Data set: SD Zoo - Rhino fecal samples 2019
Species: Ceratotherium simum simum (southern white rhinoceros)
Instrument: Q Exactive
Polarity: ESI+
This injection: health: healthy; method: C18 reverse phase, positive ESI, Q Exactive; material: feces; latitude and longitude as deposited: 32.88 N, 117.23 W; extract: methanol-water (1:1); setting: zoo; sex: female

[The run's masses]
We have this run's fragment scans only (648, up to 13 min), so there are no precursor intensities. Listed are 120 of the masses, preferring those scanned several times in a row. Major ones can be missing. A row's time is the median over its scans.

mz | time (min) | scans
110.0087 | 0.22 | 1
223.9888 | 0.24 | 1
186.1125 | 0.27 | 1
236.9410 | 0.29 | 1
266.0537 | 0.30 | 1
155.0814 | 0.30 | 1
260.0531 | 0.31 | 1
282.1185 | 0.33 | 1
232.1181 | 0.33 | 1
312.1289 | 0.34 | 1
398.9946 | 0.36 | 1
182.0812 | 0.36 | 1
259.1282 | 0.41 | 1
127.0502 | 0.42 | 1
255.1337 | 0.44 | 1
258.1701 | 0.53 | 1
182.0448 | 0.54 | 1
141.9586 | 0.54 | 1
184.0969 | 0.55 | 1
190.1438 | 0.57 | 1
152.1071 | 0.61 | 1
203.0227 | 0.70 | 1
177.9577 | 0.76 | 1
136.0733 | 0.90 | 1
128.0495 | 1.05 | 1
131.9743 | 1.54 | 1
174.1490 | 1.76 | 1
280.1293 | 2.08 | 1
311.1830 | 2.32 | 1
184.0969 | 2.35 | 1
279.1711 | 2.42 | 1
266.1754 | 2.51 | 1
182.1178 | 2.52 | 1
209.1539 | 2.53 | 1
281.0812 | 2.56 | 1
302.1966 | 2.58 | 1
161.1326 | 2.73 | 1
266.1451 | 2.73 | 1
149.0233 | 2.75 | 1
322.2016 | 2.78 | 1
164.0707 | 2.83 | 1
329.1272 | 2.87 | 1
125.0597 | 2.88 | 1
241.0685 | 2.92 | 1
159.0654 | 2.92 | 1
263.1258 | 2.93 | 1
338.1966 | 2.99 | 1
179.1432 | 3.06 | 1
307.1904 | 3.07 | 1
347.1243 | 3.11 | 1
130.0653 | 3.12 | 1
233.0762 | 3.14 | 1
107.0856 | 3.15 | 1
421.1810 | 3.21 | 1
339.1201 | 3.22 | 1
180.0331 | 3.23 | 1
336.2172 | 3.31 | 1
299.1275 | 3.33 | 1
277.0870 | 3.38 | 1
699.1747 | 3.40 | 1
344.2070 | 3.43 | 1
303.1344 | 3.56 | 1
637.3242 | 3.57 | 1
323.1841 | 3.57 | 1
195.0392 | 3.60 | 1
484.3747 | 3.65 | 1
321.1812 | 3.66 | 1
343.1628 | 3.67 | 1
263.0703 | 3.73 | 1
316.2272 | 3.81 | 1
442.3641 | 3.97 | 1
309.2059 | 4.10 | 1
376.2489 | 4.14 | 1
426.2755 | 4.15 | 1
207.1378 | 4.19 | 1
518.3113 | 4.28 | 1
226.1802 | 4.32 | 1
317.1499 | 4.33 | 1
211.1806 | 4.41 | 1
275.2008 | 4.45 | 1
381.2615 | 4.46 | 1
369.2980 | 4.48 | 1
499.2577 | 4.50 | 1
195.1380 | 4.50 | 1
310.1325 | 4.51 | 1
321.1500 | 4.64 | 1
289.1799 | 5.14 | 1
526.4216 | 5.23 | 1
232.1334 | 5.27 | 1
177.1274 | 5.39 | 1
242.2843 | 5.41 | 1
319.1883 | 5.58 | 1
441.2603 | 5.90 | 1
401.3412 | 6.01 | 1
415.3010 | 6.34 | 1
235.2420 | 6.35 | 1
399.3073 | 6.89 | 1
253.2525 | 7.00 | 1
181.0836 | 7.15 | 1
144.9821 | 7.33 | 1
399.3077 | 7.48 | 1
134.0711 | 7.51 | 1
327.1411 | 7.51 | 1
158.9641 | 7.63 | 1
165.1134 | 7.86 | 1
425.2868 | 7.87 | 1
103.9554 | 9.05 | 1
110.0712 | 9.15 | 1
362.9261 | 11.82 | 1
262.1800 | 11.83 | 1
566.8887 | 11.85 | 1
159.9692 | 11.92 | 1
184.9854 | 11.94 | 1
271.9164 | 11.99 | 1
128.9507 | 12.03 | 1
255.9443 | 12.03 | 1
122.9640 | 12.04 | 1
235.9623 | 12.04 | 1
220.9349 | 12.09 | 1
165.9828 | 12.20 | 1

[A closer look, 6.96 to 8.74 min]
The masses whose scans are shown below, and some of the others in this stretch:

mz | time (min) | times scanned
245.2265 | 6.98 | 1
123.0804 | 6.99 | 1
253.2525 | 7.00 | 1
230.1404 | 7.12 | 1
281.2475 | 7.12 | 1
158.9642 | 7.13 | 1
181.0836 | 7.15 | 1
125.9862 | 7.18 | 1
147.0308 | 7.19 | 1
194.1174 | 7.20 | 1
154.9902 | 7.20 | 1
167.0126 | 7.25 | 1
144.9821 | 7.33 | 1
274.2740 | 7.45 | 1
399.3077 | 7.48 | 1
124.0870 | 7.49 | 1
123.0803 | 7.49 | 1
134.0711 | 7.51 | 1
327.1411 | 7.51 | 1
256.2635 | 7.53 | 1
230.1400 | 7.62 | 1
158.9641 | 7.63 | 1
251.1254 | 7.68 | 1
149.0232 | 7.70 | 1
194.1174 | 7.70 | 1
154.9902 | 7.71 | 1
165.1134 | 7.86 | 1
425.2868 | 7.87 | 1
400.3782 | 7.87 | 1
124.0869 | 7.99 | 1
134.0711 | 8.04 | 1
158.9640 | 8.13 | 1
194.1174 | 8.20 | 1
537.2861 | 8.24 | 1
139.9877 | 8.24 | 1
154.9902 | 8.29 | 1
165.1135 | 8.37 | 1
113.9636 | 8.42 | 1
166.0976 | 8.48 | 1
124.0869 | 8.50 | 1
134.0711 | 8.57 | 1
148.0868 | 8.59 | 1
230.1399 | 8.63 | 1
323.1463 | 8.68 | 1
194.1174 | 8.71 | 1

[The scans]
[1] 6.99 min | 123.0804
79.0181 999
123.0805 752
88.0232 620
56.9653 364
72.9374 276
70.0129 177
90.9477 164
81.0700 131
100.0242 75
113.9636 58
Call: C8H11O+; most likely C8H10O as [M+H]+. No structure assigned.

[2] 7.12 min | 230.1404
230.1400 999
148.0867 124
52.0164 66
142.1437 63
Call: Tentative composition C12H16N5+. A better scan would help confirm this.

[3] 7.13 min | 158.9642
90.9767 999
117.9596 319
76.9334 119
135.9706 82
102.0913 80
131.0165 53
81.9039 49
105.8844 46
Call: Reads as salt cluster ion.

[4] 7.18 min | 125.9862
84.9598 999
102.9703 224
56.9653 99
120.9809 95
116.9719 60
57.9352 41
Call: Reads as inorganic or metal-containing ion.

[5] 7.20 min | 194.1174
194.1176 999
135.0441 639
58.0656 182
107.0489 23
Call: Tentatively (4-carboxyphenyl)methyl-trimethylazanium, C[N+](C)(C)Cc1ccc(C(=O)O)cc1 (C11H16NO2, [M]+).
Peak formulas, by exact mass:
- 194.1176: C11H16NO2+ (precursor)
- 135.0441: C8H7O2+
- 58.0656: C3H8N+
Chance of each structure for C11H16NO2 [M]+:
- (4-carboxyphenyl)methyl-trimethylazanium, C[N+](C)(C)Cc1ccc(C(=O)O)cc1: 0.58
- (3-carboxyphenyl)methyl-trimethylazanium, C[N+](C)(C)Cc1cccc(C(=O)O)c1: 0.06
- other: 0.36

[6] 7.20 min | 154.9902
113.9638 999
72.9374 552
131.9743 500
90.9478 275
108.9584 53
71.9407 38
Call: Reads as inorganic or metal-containing ion.

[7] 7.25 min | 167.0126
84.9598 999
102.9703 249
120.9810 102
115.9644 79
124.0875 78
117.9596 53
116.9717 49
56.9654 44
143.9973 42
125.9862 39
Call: Reads as inorganic or metal-containing ion.

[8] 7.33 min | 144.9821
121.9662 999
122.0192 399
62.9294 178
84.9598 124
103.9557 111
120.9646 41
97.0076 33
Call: Reads as inorganic or metal-containing ion.

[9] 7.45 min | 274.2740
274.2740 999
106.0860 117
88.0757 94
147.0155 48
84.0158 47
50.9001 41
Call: [M+H]+ of C16H35NO2; a weak lead is Lauryldiethanolamine, CCCCCCCCCCCCN(CCO)CCO or something close to it.
Peak formulas, by exact mass:
- 274.2740: C16H36NO2+ (precursor)
- 106.0860: C4H12NO2+
- 88.0757: C4H10NO+

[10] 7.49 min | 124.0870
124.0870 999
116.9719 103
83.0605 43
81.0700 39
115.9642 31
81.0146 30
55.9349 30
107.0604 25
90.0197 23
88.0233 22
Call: The ion is C6H10N3+.

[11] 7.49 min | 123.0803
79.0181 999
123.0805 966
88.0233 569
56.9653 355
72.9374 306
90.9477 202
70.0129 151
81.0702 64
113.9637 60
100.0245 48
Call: C8H11O+; most likely C8H10O as [M+H]+. No structure assigned.

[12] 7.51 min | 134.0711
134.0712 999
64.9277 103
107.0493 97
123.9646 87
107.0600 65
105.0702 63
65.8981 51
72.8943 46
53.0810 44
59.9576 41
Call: Tentative composition C7H8N3+.

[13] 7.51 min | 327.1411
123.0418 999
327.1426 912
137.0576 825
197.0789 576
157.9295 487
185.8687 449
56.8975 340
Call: C14H24NaO7+; most likely C14H24O7 as [M+Na]+. No structure assigned. A better scan would help confirm this.
Peak formulas, by exact mass:
- 327.1426: C14H24NaO7+ (precursor)
- 197.0789: C8H14NaO4+
- 137.0576: C6H10NaO2+
- 123.0418: C5H8NaO2+

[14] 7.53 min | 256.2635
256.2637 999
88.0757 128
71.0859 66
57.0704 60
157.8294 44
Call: [M+H]+ of C16H33NO; a weak lead is 4-Dodecylmorpholine, CCCCCCCCCCCCN1CCOCC1 or something close to it.
Peak formulas, by exact mass:
- 256.2637: C16H34NO+ (precursor)
- 88.0757: C4H10NO+
- 71.0859: C5H11+
- 57.0704: C4H9+

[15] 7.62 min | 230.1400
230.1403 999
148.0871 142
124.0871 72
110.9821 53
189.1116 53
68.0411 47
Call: Tentative composition C12H16N5+.
Peak formulas, by exact mass:
- 230.1403: C12H16N5+ (precursor)
- 148.0871: C8H10N3+
- 124.0871: C6H10N3+

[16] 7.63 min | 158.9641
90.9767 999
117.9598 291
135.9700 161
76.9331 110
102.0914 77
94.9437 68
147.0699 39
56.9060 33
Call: Reads as salt cluster ion.

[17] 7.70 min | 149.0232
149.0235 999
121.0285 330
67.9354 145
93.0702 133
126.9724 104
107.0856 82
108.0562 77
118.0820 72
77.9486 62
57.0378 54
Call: Tentative composition C8H5O3+.

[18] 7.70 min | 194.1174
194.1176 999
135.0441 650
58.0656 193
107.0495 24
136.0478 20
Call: Tentatively (4-carboxyphenyl)methyl-trimethylazanium, C[N+](C)(C)Cc1ccc(C(=O)O)cc1 (C11H16NO2, [M]+).
Peak formulas, by exact mass:
- 194.1176: C11H16NO2+ (precursor)
- 135.0441: C8H7O2+
- 58.0656: C3H8N+
Chance of each structure for C11H16NO2 [M]+:
- (4-carboxyphenyl)methyl-trimethylazanium, C[N+](C)(C)Cc1ccc(C(=O)O)cc1: 0.58
- (3-carboxyphenyl)methyl-trimethylazanium, C[N+](C)(C)Cc1cccc(C(=O)O)c1: 0.06
- other: 0.36

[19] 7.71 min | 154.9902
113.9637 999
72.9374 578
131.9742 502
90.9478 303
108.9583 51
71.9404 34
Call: Reads as inorganic or metal-containing ion.

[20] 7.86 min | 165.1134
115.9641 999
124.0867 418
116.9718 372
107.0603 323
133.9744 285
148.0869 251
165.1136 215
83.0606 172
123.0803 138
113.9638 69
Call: Tentative composition C8H13N4+.

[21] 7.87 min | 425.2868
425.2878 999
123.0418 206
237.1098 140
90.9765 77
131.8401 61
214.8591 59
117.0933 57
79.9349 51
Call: The ion is C22H42NaO6+. A better scan would help confirm this.
Peak formulas, by exact mass:
- 425.2878: C22H42NaO6+ (precursor)
- 237.1098: C11H18NaO4+
- 123.0418: C5H8NaO2+
Chance of each structure for C22H42O6 [M+Na]+:
- Span 40, CCCCCCCCCCCCCCCC(=O)OCC(O)C1OCC(O)C1O: 0.24
- other: 0.76

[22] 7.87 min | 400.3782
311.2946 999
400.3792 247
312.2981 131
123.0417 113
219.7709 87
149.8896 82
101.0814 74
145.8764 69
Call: Tentative composition C24H50NO3+.
Peak formulas, by exact mass:
- 400.3792: C24H50NO3+ (precursor)
- 311.2946: C20H39O2+

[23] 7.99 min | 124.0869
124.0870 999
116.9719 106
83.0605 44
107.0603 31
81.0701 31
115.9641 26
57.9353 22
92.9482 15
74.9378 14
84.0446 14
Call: The ion is C6H10N3+.

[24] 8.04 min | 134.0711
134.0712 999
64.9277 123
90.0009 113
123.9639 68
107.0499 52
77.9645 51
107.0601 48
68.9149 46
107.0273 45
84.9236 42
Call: Tentative composition C7H8N3+. A better scan would help confirm this.

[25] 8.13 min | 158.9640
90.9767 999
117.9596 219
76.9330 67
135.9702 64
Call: Reads as salt cluster ion.

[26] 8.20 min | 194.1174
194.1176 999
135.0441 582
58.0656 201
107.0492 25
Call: Tentatively (4-carboxyphenyl)methyl-trimethylazanium, C[N+](C)(C)Cc1ccc(C(=O)O)cc1 (C11H16NO2, [M]+).
Peak formulas, by exact mass:
- 194.1176: C11H16NO2+ (precursor)
- 135.0441: C8H7O2+
- 107.0492: C7H7O+
- 58.0656: C3H8N+
Chance of each structure for C11H16NO2 [M]+:
- (4-carboxyphenyl)methyl-trimethylazanium, C[N+](C)(C)Cc1ccc(C(=O)O)cc1: 0.58
- (3-carboxyphenyl)methyl-trimethylazanium, C[N+](C)(C)Cc1cccc(C(=O)O)c1: 0.06
- other: 0.36

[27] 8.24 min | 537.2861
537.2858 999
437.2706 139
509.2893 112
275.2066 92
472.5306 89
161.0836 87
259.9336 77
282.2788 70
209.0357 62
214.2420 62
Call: Tentative composition C33H37N4O3+. A better scan would help confirm this.

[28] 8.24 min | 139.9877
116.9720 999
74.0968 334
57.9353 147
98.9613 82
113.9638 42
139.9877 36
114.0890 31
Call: Reads as inorganic or metal-containing ion.

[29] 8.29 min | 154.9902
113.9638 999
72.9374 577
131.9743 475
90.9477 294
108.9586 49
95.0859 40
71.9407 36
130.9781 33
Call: Reads as inorganic or metal-containing ion.

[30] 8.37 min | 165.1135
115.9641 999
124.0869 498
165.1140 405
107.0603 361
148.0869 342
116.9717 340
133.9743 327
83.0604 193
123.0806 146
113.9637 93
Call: Tentative composition C8H13N4+.

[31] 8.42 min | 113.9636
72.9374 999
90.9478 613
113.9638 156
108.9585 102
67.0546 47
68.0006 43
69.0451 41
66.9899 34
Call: Probably not a sample metabolite as such: iron adduct ion, FeC2H4NO+.

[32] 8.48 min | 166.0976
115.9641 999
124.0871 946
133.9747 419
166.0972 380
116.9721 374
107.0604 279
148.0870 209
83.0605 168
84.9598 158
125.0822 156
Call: C8H12N3O+; most likely C8H11N3O as [M+H]+. No structure assigned.

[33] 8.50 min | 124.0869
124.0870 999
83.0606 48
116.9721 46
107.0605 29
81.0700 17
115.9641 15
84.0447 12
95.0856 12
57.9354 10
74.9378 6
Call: The ion is C6H10N3+.

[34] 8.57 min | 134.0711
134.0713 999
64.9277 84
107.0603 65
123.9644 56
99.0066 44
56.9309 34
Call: The ion is C7H8N3+. A better scan would help confirm this.

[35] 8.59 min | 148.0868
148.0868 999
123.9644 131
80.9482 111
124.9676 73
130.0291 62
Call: Tentative composition C8H10N3+. A better scan would help confirm this.

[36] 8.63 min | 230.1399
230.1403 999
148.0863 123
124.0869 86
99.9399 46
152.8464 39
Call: The ion is C12H16N5+. A better scan would help confirm this.
Peak formulas, by exact mass:
- 230.1403: C12H16N5+ (precursor)
- 148.0863: C8H10N3+
- 124.0869: C6H10N3+

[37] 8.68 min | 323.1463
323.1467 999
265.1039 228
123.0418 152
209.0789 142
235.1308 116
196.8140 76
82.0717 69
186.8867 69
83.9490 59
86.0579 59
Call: Tentative composition C15H24NaO6+.
Peak formulas, by exact mass:
- 323.1467: C15H24NaO6+ (precursor)
- 265.1039: C12H18NaO5+
- 235.1308: C12H20NaO3+
- 209.0789: C9H14NaO4+
- 123.0418: C5H8NaO2+

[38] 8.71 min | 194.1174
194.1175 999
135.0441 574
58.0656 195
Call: Tentatively (4-carboxyphenyl)methyl-trimethylazanium, C[N+](C)(C)Cc1ccc(C(=O)O)cc1 (C11H16NO2, [M]+).
Peak formulas, by exact mass:
- 194.1175: C11H16NO2+ (precursor)
- 135.0441: C8H7O2+
- 58.0656: C3H8N+
Chance of each structure for C11H16NO2 [M]+:
- (4-carboxyphenyl)methyl-trimethylazanium, C[N+](C)(C)Cc1ccc(C(=O)O)cc1: 0.58
- (3-carboxyphenyl)methyl-trimethylazanium, C[N+](C)(C)Cc1cccc(C(=O)O)c1: 0.06
- other: 0.36

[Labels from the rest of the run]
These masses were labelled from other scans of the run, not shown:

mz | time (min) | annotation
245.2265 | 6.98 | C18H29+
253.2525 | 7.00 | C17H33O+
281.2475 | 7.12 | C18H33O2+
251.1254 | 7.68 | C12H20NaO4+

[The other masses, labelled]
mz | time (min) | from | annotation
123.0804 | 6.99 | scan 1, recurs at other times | probably C8H10O [M+H]+ (perhaps background, or a peak's tail)
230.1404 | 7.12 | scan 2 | tentatively C12H16N5+
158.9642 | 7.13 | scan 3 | probably a salt cluster ion
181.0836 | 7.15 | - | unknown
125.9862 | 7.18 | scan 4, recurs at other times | probably an inorganic or metal-containing ion (perhaps background, or a peak's tail)
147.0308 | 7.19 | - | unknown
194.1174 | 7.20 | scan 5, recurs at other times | tentatively (4-carboxyphenyl)methyl-trimethylazanium, C11H16NO2 [M]+, usually a lab contaminant (perhaps background, or a peak's tail)
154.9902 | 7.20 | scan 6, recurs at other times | probably an inorganic or metal-containing ion (perhaps background, or a peak's tail)
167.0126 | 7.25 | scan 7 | probably an inorganic or metal-containing ion
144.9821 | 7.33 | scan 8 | probably an inorganic or metal-containing ion
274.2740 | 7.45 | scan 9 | tentatively Lauryldiethanolamine or an isomer, C16H35NO2 [M+H]+, usually a lab contaminant
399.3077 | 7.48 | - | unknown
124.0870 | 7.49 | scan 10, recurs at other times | probably C6H10N3+ (perhaps background, or a peak's tail)
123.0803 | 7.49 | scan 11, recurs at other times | probably C8H10O [M+H]+ (perhaps background, or a peak's tail)
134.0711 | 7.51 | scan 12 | tentatively C7H8N3+
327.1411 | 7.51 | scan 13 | probably C14H24O7 [M+Na]+
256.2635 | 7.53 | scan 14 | tentatively 4-Dodecylmorpholine or an isomer, C16H33NO [M+H]+, usually a lab contaminant
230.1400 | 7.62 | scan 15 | tentatively C12H16N5+
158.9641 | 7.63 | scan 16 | probably a salt cluster ion
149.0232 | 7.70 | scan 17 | tentatively C8H5O3+
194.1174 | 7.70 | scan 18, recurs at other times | tentatively (4-carboxyphenyl)methyl-trimethylazanium, C11H16NO2 [M]+, usually a lab contaminant (perhaps background, or a peak's tail)
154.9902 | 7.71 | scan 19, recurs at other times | probably an inorganic or metal-containing ion (perhaps background, or a peak's tail)
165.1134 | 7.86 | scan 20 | tentatively C8H13N4+
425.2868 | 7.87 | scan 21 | probably C22H42NaO6+
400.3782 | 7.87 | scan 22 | tentatively C24H50NO3+
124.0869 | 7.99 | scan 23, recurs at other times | probably C6H10N3+ (perhaps background, or a peak's tail)
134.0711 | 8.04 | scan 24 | tentatively C7H8N3+
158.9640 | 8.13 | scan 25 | probably a salt cluster ion
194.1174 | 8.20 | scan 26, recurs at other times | tentatively (4-carboxyphenyl)methyl-trimethylazanium, C11H16NO2 [M]+, usually a lab contaminant (perhaps background, or a peak's tail)
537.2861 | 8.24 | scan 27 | tentatively C33H37N4O3+
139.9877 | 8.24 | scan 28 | probably an inorganic or metal-containing ion
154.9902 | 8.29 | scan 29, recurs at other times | probably an inorganic or metal-containing ion (perhaps background, or a peak's tail)
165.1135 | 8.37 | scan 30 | tentatively C8H13N4+
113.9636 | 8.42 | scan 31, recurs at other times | probably an iron adduct ion (perhaps background, or a peak's tail)
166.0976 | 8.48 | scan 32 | probably C8H11N3O [M+H]+
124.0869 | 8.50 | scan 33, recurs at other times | probably C6H10N3+ (perhaps background, or a peak's tail)
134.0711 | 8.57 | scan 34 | probably C7H8N3+
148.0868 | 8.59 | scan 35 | tentatively C8H10N3+
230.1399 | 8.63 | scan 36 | probably C12H16N5+
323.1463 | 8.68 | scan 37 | tentatively C15H24NaO6+
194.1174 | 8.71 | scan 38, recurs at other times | tentatively (4-carboxyphenyl)methyl-trimethylazanium, C11H16NO2 [M]+, usually a lab contaminant (perhaps background, or a peak's tail)